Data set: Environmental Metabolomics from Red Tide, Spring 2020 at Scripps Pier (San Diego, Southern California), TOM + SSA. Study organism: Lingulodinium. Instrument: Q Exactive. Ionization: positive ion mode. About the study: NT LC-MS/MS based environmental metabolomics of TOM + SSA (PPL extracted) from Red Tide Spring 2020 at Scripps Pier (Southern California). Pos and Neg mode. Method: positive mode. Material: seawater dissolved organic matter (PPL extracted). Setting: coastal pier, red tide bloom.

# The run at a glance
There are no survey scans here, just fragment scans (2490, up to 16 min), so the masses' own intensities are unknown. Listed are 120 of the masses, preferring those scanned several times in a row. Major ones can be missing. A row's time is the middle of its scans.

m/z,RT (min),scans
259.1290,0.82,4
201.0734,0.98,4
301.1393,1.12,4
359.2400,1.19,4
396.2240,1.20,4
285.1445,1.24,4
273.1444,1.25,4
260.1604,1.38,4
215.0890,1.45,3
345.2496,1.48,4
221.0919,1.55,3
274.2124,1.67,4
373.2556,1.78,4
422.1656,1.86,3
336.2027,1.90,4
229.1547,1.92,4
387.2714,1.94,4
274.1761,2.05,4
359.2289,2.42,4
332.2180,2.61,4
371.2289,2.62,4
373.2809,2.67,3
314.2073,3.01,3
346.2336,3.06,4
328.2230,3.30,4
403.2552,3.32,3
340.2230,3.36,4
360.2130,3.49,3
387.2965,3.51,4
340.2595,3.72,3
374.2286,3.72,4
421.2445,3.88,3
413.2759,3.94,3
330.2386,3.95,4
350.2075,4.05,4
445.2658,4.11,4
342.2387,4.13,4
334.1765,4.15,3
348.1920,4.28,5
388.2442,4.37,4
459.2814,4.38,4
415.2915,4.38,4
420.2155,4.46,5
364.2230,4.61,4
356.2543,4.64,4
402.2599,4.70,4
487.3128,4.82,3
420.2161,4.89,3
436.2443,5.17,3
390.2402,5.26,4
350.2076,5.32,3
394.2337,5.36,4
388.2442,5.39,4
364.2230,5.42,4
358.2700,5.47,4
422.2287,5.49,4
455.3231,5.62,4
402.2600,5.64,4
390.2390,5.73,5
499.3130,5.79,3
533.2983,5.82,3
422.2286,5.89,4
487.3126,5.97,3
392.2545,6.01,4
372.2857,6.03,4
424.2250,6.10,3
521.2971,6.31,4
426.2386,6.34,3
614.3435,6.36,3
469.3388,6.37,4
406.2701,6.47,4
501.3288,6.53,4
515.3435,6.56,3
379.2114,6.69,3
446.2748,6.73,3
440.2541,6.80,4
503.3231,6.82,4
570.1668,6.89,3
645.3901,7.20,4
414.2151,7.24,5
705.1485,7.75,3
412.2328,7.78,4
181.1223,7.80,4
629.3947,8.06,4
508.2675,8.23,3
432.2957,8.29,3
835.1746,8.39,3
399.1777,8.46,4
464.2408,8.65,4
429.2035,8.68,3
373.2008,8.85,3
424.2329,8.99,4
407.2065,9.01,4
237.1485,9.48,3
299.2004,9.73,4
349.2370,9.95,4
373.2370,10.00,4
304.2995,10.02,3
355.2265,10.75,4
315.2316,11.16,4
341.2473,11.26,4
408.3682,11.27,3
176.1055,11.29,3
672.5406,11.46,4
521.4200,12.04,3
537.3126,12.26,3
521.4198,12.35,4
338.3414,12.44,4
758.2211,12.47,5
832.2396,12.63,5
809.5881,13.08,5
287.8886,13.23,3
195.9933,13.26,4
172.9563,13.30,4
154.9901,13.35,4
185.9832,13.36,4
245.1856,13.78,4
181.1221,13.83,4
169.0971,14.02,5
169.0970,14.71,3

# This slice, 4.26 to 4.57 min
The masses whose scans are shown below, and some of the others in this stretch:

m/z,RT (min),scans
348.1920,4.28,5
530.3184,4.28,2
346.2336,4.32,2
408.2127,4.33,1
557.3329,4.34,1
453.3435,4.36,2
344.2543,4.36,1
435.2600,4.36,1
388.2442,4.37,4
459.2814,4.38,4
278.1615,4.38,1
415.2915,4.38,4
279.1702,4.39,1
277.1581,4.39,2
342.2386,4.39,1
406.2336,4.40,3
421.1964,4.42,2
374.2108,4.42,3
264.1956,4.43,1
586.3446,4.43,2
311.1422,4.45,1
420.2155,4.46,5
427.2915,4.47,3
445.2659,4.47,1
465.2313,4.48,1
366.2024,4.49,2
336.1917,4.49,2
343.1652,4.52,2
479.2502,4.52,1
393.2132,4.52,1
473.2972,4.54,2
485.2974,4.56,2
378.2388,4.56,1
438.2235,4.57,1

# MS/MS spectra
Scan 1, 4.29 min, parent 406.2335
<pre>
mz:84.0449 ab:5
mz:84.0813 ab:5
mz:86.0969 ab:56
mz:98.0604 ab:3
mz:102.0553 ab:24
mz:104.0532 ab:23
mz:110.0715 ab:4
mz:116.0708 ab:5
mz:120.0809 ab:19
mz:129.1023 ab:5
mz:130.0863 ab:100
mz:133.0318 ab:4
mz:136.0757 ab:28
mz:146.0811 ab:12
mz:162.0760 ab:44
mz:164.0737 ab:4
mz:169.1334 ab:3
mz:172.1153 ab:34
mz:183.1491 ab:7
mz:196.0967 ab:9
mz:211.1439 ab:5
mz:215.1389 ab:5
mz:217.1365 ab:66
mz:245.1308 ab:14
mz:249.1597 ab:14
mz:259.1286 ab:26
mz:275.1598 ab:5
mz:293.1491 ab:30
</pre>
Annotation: Ion C21H32N3O5+, likely [M+H]+ of C21H31N3O5; structure open.
Annotated peaks: 84.0449 C4H6NO+ | 84.0813 C5H10N+ | 86.0969 C5H12N+ | 102.0553 C4H8NO2+ | 116.0708 C5H10NO2+ | 129.1023 C6H13N2O+ | 130.0863 C6H12NO2+ | 136.0757 C8H10NO+ | 146.0811 C6H12NO3+ | 162.0760 C6H12NO4+ | 183.1491 C10H19N2O+ | 196.0967 C10H14NO3+ | 211.1439 C11H19N2O2+ (C10H13NO3 lost) | 215.1389 C10H19N2O3+ (C11H13NO2 lost) | 249.1597 C14H21N2O2+ (C7H11NO3 lost) | 259.1286 C11H19N2O5+ (C10H13N lost) | 275.1598 C12H23N2O5+ (C9H9N lost)

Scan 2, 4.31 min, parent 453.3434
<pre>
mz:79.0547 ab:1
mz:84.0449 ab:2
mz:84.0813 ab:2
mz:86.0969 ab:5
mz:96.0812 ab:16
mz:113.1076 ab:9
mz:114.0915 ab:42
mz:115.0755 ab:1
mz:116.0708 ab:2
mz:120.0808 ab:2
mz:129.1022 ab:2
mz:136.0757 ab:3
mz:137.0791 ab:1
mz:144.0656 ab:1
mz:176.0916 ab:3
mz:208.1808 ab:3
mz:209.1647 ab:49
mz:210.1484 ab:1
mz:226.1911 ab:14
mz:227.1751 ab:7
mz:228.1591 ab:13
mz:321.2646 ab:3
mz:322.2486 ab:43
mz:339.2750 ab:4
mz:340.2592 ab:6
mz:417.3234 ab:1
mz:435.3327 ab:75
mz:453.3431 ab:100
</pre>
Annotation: Ion formula C24H45N4O4+; adduct and structure open. Class: Lactams.
Annotated peaks: 86.0969 C5H12N+ | 96.0812 C6H10N+ | 113.1076 C6H13N2+ | 114.0915 C6H12NO+ | 208.1808 C12H22N3+ | 209.1647 C12H21N2O+ | 226.1911 C12H24N3O+ | 227.1751 C12H23N2O2+ | 228.1591 C12H22NO3+ | 322.2486 C18H32N3O2+ (C6H13NO2 lost) | 340.2592 C18H34N3O3+ (C6H11NO lost) | 435.3327 C24H43N4O3+ (H2O lost) | 453.3431 precursor

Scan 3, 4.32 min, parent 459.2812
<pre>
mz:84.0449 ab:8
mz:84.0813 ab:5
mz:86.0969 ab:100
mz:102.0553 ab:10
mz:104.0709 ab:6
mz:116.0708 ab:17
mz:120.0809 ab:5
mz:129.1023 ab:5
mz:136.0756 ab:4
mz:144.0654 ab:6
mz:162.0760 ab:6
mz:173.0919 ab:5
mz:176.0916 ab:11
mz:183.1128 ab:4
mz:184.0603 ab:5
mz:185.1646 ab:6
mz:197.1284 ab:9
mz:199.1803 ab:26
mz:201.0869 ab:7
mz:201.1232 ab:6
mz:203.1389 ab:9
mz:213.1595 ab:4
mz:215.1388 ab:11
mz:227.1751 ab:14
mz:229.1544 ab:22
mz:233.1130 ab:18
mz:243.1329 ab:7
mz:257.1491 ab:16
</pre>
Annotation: Ion formula probably C21H39N4O7+.
Annotated peaks: 84.0449 C4H6NO+ | 84.0813 C5H10N+ | 86.0969 C5H12N+ | 102.0553 C4H8NO2+ | 104.0709 C4H10NO2+ | 116.0708 C5H10NO2+ | 129.1023 C6H13N2O+ | 136.0756 C8H10NO+ | 144.0654 C6H10NO3+ | 162.0760 C6H12NO4+ | 173.0919 C7H13N2O3+ | 176.0916 C7H14NO4+ | 183.1128 C9H15N2O2+ | 184.0603 C8H10NO4+ | 185.1646 C10H21N2O+ | 197.1284 C10H17N2O2+ | 199.1803 C11H23N2O+ | 201.0869 C8H13N2O4+ | 201.1232 C9H17N2O3+ | 203.1389 C9H19N2O3+ | 213.1595 C11H21N2O2+ | 215.1388 C10H19N2O3+ | 227.1751 C12H23N2O2+ | 229.1544 C11H21N2O3+ | 233.1130 C9H17N2O5+ | 257.1491 C12H21N2O4+

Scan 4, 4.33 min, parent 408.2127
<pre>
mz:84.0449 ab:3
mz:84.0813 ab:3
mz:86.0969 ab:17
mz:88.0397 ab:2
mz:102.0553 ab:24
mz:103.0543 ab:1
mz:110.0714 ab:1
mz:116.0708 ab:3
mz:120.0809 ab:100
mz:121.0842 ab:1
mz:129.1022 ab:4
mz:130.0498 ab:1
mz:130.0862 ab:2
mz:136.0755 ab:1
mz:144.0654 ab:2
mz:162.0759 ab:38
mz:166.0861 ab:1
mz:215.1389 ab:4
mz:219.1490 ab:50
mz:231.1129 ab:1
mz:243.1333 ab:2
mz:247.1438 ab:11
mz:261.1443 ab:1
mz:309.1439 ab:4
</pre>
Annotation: Ion C20H30N3O6+, likely [M+H]+ of C20H29N3O6; structure open.
Annotated peaks: 86.0969 C5H12N+ | 102.0553 C4H8NO2+ | 162.0759 C6H12NO4+ | 219.1490 C13H19N2O+ (C7H11NO5 lost) | 247.1438 C14H19N2O2+ (C6H11NO4 lost)

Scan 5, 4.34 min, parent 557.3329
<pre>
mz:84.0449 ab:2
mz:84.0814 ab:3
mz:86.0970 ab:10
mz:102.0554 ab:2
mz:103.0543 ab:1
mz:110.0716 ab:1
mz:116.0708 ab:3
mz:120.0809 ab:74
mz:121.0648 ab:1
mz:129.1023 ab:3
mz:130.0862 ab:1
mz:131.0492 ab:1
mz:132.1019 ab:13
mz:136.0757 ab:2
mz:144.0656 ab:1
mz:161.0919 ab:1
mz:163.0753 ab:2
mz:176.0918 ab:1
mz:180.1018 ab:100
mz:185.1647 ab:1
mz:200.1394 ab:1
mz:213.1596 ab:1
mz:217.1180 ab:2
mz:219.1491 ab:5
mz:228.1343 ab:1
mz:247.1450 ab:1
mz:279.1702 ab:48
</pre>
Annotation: Ion formula C30H45N4O6+; adduct and structure open. Class: Carboxylic acids and derivatives.
Annotated peaks: 86.0970 C5H12N+ | 132.1019 C6H14NO2+ | 180.1018 C10H14NO2+ | 219.1491 C13H19N2O+ | 279.1702 C15H23N2O3+

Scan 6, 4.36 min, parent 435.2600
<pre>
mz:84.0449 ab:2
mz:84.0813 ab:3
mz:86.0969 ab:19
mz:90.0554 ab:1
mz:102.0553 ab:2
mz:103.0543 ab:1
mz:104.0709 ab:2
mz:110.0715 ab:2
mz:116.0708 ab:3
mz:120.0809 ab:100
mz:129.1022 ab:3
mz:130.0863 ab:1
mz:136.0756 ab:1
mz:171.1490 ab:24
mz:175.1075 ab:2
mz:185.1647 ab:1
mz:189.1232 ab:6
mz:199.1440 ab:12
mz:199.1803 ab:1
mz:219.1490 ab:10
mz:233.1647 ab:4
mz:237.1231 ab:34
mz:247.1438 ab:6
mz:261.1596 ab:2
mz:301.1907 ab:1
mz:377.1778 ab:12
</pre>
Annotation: Ion C22H35N4O5+, likely [M+H]+ of C22H34N4O5; structure open. Class: Polypeptides.
Annotated peaks: 86.0969 C5H12N+ | 171.1490 C9H19N2O+ | 189.1232 C8H17N2O3+ | 199.1440 C10H19N2O2+ | 219.1490 C13H19N2O+ | 233.1647 C14H21N2O+ | 237.1231 C12H17N2O3+ (C10H18N2O2 lost) | 247.1438 C14H19N2O2+ (C8H16N2O3 lost)

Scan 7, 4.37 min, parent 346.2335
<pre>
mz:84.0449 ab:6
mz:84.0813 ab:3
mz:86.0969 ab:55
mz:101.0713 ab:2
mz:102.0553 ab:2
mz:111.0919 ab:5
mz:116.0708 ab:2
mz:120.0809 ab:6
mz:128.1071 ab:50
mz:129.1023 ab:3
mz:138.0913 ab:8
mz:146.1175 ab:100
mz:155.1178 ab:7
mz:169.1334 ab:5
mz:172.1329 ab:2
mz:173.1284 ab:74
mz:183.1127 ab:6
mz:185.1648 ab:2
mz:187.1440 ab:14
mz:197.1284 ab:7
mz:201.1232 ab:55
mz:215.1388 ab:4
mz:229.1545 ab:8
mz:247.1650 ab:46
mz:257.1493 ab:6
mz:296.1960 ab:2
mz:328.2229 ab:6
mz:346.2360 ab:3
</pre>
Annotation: Ion C16H32N3O5+, likely [M+H]+ of C16H31N3O5; structure open.
Annotated peaks: 84.0449 C4H6NO+ | 86.0969 C5H12N+ | 111.0919 C6H11N2+ | 128.1071 C7H14NO+ | 138.0913 C8H12NO+ | 146.1175 C7H16NO2+ | 155.1178 C8H15N2O+ (C8H17NO4 lost) | 169.1334 C9H17N2O+ (C7H15NO4 lost) | 173.1284 C8H17N2O2+ (C8H15NO3 lost) | 183.1127 C9H15N2O2+ (C7H17NO3 lost) | 187.1440 C9H19N2O2+ (C7H13NO3 lost) | 197.1284 C10H17N2O2+ (C6H15NO3 lost) | 201.1232 C9H17N2O3+ (C7H15NO2 lost) | 229.1545 C11H21N2O3+ (C5H11NO2 lost) | 247.1650 C11H23N2O4+ (C5H9NO lost) | 257.1493 C12H21N2O4+ (C4H11NO lost) | 328.2229 C16H30N3O4+ (H2O lost) | 346.2360 precursor

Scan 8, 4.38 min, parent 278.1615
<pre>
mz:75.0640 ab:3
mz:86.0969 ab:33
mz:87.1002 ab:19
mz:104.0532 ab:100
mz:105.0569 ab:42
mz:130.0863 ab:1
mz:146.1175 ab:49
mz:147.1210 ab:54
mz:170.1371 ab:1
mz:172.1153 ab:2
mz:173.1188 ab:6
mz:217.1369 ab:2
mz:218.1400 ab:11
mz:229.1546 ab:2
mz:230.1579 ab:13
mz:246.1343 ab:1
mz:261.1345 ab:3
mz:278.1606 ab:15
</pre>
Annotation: Ion C12H25N2O3S+, likely [M+H]+ of C12H24N2O3S; structure open. Class: Carboxylic acids and derivatives. The selected precursor is its M+1 isotope peak.

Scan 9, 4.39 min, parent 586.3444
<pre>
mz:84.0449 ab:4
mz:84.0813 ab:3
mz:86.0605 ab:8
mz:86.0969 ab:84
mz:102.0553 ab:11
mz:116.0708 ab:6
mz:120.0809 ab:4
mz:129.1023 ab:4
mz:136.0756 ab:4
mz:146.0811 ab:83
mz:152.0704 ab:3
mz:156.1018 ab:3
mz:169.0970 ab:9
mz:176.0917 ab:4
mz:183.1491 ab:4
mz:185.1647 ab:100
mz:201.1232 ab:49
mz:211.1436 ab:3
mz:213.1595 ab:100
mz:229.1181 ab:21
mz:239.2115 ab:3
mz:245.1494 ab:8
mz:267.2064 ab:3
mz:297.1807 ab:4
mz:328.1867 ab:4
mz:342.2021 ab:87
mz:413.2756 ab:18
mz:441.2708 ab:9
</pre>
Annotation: Ion C27H48N5O9+, likely [M+H]+ of C27H47N5O9; structure open. Class: Polypeptides.
Annotated peaks: 86.0605 C4H8NO+ | 86.0969 C5H12N+ | 102.0553 C4H8NO2+ | 116.0708 C5H10NO2+ | 129.1023 C6H13N2O+ | 146.0811 C6H12NO3+ | 169.0970 C8H13N2O2+ | 176.0917 C7H14NO4+ | 185.1647 C10H21N2O+ | 201.1232 C9H17N2O3+ | 213.1595 C11H21N2O2+ | 229.1181 C10H17N2O4+ | 245.1494 C11H21N2O4+ | 342.2021 C16H28N3O5+ | 441.2708 C21H37N4O6+ (C6H11NO3 lost)

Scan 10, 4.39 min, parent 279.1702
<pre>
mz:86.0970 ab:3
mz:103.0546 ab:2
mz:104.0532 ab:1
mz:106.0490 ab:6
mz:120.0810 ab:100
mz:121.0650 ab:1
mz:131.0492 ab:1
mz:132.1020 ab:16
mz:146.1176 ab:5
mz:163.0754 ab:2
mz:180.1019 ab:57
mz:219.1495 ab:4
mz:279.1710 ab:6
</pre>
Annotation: Ion formula C15H23N2O3+; adduct and structure open. Class: Carboxylic acids and derivatives.
Annotated peaks: 132.1020 C6H14NO2+ (C9H9NO lost) | 146.1176 C7H16NO2+ (C8H7NO lost) | 180.1019 C10H14NO2+ (C5H9NO lost) | 219.1495 C13H19N2O+ (C2H4O2 lost) | 279.1710 precursor

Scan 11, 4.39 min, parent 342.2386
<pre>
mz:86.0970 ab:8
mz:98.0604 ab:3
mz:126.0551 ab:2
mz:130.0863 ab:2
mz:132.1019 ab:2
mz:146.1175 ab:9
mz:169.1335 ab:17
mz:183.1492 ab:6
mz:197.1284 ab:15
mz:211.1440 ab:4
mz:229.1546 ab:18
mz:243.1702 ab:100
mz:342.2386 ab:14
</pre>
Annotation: Ion C17H32N3O4+, likely [M+H]+ of C17H31N3O4; structure open.
Annotated peaks: 86.0970 C5H12N+ | 146.1175 C7H16NO2+ (C10H16N2O2 lost) | 169.1335 C9H17N2O+ (C8H15NO3 lost) | 183.1492 C10H19N2O+ (C7H13NO3 lost) | 197.1284 C10H17N2O2+ (C7H15NO2 lost) | 229.1546 C11H21N2O3+ (C6H11NO lost) | 243.1702 C12H23N2O3+ (C5H9NO lost) | 342.2386 precursor

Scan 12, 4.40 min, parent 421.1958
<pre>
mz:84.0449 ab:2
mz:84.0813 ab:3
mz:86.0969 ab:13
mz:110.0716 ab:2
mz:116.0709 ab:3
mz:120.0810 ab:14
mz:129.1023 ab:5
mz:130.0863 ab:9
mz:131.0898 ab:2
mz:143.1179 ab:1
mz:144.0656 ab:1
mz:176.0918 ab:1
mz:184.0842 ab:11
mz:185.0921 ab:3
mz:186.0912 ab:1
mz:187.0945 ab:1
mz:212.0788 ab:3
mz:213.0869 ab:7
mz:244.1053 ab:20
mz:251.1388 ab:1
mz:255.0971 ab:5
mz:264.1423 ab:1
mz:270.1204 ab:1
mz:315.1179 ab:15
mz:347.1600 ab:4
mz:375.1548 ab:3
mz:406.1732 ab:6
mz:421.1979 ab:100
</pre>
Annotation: Precursor loses C2H6O to 375.1548. Small ions: 144.0656 C6H10NO3+, 143.1179 C7H15N2O+, 130.0863 C6H12NO2+, 129.1023 C6H13N2O+, 116.0709 C5H10NO2+, 110.0716 C5H8N3+, 86.0969 C5H12N+, 84.0813 C5H10N+, 84.0449 C4H6NO+. Commonly read as 86.0969 (leucine or isoleucine immonium), though other structures fit.

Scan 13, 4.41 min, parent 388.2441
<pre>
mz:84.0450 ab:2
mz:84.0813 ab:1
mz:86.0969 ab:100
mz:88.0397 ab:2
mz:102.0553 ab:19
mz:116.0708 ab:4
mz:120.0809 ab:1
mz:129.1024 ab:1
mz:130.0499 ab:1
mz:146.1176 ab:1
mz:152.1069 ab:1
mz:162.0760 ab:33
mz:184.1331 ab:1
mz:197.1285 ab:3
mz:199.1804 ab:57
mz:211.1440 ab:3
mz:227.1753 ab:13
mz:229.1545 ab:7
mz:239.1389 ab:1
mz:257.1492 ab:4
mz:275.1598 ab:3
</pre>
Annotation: Ion C18H34N3O6+, likely [M+H]+ of C18H33N3O6; structure open.
Annotated peaks: 86.0969 C5H12N+ | 102.0553 C4H8NO2+ | 116.0708 C5H10NO2+ | 162.0760 C6H12NO4+ | 199.1804 C11H23N2O+ (C7H11NO5 lost) | 227.1753 C12H23N2O2+ (C6H11NO4 lost) | 229.1545 C11H21N2O3+ (C7H13NO3 lost)

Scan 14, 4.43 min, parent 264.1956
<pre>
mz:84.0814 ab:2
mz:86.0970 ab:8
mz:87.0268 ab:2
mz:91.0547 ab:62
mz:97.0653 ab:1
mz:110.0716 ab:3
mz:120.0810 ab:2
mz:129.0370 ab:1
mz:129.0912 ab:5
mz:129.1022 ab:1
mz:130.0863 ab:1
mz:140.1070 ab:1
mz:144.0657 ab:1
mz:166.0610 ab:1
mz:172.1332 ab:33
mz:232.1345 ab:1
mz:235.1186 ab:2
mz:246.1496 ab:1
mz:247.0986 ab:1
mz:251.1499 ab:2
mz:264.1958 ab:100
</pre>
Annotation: Ion C16H26NO2+, likely [M]+ of C16H26NO2; structure open.
Annotated peaks: 86.0970 C5H12N+ (C11H14O2 lost) | 91.0547 C7H7+ (C9H19NO2 lost) | 129.0912 C7H13O2+ (C9H13N lost) | 172.1332 C9H18NO2+ (C7H8 lost) | 264.1958 precursor
Ranked candidates: COC(=O)CCCCC[N+](C)(C)Cc1ccccc1 as [M]+ (in silico): 0.21 | methyl 6-[benzyl(ethyl)amino]hexanoate, CCN(CCCCCC(=O)OC)Cc1ccccc1 as [M+H]+: 0.09 | none of these: 0.70

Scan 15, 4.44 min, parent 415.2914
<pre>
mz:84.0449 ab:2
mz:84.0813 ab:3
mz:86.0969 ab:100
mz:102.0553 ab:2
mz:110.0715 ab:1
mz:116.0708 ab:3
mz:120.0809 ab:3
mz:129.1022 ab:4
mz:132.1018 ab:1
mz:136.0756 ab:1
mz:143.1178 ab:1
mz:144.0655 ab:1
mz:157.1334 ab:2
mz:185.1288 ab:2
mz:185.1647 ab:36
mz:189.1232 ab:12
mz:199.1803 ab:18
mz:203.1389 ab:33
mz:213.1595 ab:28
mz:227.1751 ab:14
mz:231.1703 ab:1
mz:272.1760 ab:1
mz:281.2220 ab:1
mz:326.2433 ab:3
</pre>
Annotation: Ion C20H39N4O5+, likely [M+H]+ of C20H38N4O5; structure open.
Annotated peaks: 86.0969 C5H12N+ | 185.1647 C10H21N2O+ | 189.1232 C8H17N2O3+ | 199.1803 C11H23N2O+ | 203.1389 C9H19N2O3+ | 213.1595 C11H21N2O2+ | 227.1751 C12H23N2O2+ (C8H16N2O3 lost)

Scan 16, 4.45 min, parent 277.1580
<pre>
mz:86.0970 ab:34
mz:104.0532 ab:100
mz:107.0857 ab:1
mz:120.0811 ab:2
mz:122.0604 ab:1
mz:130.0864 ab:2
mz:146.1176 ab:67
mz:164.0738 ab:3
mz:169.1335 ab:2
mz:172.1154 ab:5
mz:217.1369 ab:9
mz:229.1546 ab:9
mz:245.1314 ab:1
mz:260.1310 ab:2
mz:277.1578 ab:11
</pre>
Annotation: Ion C12H25N2O3S+, likely [M+H]+ of C12H24N2O3S; structure open. Class: Carboxylic acids and derivatives.
Annotated peaks: 86.0970 C5H12N+ (C7H13NO3S lost) | 104.0532 C4H10NS+ (C8H15NO3 lost) | 146.1176 C7H16NO2+ (C5H9NOS lost) | 172.1154 C9H18NS+ (C3H7NO3 lost) | 217.1369 C10H21N2OS+ (C2H4O2 lost) | 229.1546 C11H21N2O3+ (CH4S lost) | 277.1578 precursor

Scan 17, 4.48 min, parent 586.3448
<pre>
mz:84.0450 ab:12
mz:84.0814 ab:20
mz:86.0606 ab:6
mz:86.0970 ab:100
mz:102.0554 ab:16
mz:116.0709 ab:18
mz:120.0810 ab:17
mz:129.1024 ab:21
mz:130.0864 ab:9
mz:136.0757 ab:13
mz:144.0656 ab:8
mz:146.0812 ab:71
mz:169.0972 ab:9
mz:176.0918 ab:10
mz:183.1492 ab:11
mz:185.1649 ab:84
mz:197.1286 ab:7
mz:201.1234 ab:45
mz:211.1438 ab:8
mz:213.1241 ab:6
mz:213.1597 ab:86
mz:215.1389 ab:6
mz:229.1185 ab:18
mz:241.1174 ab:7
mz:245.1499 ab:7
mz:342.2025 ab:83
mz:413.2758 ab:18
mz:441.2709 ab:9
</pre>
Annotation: Ion C27H48N5O9+, likely [M+H]+ of C27H47N5O9; structure open. Class: Polypeptides.
Annotated peaks: 84.0450 C4H6NO+ | 84.0814 C5H10N+ | 86.0606 C4H8NO+ | 86.0970 C5H12N+ | 102.0554 C4H8NO2+ | 116.0709 C5H10NO2+ | 129.1024 C6H13N2O+ | 130.0864 C6H12NO2+ | 136.0757 C8H10NO+ | 144.0656 C6H10NO3+ | 146.0812 C6H12NO3+ | 169.0972 C8H13N2O2+ | 176.0918 C7H14NO4+ | 183.1492 C10H19N2O+ | 185.1649 C10H21N2O+ | 197.1286 C10H17N2O2+ | 201.1234 C9H17N2O3+ | 211.1438 C11H19N2O2+ | 213.1241 C10H17N2O3+ | 213.1597 C11H21N2O2+ | 215.1389 C10H19N2O3+ | 229.1185 C10H17N2O4+ | 245.1499 C11H21N2O4+ | 342.2025 C16H28N3O5+ | 441.2709 C21H37N4O6+ (C6H11NO3 lost)

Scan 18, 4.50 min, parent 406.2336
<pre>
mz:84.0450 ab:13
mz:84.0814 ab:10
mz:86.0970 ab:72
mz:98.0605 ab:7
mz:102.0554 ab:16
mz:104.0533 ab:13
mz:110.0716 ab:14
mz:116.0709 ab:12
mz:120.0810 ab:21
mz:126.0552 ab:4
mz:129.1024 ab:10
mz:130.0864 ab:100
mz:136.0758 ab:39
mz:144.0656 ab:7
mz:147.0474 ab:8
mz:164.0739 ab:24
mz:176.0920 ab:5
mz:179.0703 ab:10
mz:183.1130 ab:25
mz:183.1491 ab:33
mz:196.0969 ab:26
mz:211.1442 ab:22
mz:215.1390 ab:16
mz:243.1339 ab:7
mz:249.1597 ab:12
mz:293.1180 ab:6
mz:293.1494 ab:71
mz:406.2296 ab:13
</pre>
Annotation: Ion C21H32N3O5+, likely [M+H]+ of C21H31N3O5; structure open.
Annotated peaks: 84.0450 C4H6NO+ | 84.0814 C5H10N+ | 86.0970 C5H12N+ | 98.0605 C5H8NO+ | 102.0554 C4H8NO2+ | 110.0716 C5H8N3+ | 116.0709 C5H10NO2+ | 129.1024 C6H13N2O+ | 130.0864 C6H12NO2+ | 136.0758 C8H10NO+ | 144.0656 C6H10NO3+ | 176.0920 C7H14NO4+ | 179.0703 C10H11O3+ | 183.1130 C9H15N2O2+ | 183.1491 C10H19N2O+ | 196.0969 C10H14NO3+ | 211.1442 C11H19N2O2+ (C10H13NO3 lost) | 215.1390 C10H19N2O3+ (C11H13NO2 lost) | 243.1339 C11H19N2O4+ (C10H13NO lost) | 249.1597 C14H21N2O2+ (C7H11NO3 lost) | 293.1494 C15H21N2O4+ (C6H11NO lost)

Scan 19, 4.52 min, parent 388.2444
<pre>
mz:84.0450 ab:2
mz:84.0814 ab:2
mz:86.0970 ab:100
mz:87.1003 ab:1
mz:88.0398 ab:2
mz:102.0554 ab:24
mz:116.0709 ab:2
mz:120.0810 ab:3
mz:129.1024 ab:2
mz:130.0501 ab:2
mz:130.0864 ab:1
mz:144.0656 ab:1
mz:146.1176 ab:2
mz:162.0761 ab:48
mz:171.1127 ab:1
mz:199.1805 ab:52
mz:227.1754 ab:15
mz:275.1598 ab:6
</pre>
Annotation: Ion C18H34N3O6+, likely [M+H]+ of C18H33N3O6; structure open.
Annotated peaks: 86.0970 C5H12N+ | 102.0554 C4H8NO2+ | 162.0761 C6H12NO4+ | 199.1805 C11H23N2O+ (C7H11NO5 lost) | 227.1754 C12H23N2O2+ (C6H11NO4 lost) | 275.1598 C12H23N2O5+ (C6H11NO lost)

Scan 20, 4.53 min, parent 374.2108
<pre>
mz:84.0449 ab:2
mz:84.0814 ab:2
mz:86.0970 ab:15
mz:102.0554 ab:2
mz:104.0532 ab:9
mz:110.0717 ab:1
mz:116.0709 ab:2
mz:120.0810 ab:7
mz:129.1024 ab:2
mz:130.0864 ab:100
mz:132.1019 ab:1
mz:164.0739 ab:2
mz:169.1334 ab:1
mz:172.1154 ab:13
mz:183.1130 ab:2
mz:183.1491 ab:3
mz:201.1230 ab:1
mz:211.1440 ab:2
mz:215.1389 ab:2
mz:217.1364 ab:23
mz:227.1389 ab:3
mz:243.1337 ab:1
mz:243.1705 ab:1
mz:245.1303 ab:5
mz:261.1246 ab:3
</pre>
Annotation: Ion C17H32N3O4S+, likely [M+H]+ of C17H31N3O4S; structure open. Class: Carboxylic acids and derivatives.
Annotated peaks: 86.0970 C5H12N+ | 104.0532 C4H10NS+ | 130.0864 C6H12NO2+ | 172.1154 C9H18NS+ | 217.1364 C10H21N2OS+ (C7H11NO3 lost)

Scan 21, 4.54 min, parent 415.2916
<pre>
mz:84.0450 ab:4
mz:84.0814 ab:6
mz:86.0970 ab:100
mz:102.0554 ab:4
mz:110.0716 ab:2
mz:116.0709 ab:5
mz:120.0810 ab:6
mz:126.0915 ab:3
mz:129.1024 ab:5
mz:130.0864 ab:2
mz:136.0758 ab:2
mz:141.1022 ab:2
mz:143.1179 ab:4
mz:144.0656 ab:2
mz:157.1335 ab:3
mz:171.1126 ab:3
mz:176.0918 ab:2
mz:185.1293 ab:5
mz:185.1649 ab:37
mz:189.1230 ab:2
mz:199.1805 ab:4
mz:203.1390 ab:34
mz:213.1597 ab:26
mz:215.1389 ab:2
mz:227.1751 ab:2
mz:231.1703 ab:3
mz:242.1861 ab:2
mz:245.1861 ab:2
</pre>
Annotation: Ion C20H39N4O5+, likely [M+H]+ of C20H38N4O5; structure open.
Annotated peaks: 84.0450 C4H6NO+ | 84.0814 C5H10N+ | 86.0970 C5H12N+ | 102.0554 C4H8NO2+ | 116.0709 C5H10NO2+ | 129.1024 C6H13N2O+ | 143.1179 C7H15N2O+ | 185.1293 C9H17N2O2+ | 185.1649 C10H21N2O+ | 203.1390 C9H19N2O3+ | 213.1597 C11H21N2O2+

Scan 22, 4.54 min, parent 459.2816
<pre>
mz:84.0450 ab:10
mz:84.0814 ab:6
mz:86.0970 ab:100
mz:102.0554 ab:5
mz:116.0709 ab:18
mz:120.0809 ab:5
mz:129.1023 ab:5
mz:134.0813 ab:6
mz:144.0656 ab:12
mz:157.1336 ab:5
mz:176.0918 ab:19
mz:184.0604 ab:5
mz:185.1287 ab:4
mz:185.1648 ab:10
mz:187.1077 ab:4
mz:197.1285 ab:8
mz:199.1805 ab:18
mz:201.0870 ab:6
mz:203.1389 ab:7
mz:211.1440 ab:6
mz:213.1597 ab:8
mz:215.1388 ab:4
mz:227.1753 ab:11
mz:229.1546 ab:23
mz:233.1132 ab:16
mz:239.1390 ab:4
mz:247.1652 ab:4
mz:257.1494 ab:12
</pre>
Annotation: Ion formula probably C21H39N4O7+.
Annotated peaks: 84.0450 C4H6NO+ | 84.0814 C5H10N+ | 86.0970 C5H12N+ | 102.0554 C4H8NO2+ | 116.0709 C5H10NO2+ | 129.1023 C6H13N2O+ | 134.0813 C5H12NO3+ | 144.0656 C6H10NO3+ | 157.1336 C8H17N2O+ | 176.0918 C7H14NO4+ | 184.0604 C8H10NO4+ | 185.1648 C10H21N2O+ | 197.1285 C10H17N2O2+ | 199.1805 C11H23N2O+ | 201.0870 C8H13N2O4+ | 203.1389 C9H19N2O3+ | 211.1440 C11H19N2O2+ | 213.1597 C11H21N2O2+ | 215.1388 C10H19N2O3+ | 227.1753 C12H23N2O2+ | 229.1546 C11H21N2O3+ | 233.1132 C9H17N2O5+ | 239.1390 C12H19N2O3+ | 247.1652 C11H23N2O4+ | 257.1494 C12H21N2O4+

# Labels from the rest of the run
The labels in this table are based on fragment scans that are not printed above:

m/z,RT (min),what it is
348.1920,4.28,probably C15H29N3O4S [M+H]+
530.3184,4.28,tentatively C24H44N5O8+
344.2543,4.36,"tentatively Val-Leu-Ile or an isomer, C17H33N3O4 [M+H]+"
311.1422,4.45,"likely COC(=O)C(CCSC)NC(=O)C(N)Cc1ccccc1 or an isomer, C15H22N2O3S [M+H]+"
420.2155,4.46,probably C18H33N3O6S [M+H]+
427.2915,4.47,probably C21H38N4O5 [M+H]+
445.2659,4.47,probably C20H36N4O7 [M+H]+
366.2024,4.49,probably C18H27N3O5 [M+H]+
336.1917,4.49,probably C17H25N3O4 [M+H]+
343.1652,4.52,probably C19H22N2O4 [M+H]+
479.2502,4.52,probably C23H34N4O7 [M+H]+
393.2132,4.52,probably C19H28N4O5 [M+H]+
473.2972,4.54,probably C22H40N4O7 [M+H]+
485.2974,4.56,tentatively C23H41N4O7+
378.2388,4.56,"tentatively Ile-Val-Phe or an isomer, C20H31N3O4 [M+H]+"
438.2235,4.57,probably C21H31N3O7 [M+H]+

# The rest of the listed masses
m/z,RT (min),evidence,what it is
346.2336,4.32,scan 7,probably C16H31N3O5 [M+H]+
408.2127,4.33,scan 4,probably C20H29N3O6 [M+H]+
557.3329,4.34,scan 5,C30H45N4O6+
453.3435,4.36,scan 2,C24H45N4O4+
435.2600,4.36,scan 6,probably C22H34N4O5 [M+H]+
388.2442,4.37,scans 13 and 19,probably C18H33N3O6 [M+H]+
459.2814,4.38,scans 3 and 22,tentatively C21H39N4O7+
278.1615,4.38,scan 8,perhaps an isotope peak of C12H25N2O3S+
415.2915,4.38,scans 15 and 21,probably C20H38N4O5 [M+H]+
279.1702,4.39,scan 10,C15H23N2O3+
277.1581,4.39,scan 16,probably C12H24N2O3S [M+H]+
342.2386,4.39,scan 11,probably C17H31N3O4 [M+H]+
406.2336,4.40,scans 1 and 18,probably C21H31N3O5 [M+H]+
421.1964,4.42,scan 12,unknown
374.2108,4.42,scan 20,probably C17H31N3O4S [M+H]+
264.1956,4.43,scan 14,probably C16H26NO2 [M]+
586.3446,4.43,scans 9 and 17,probably C27H47N5O9 [M+H]+
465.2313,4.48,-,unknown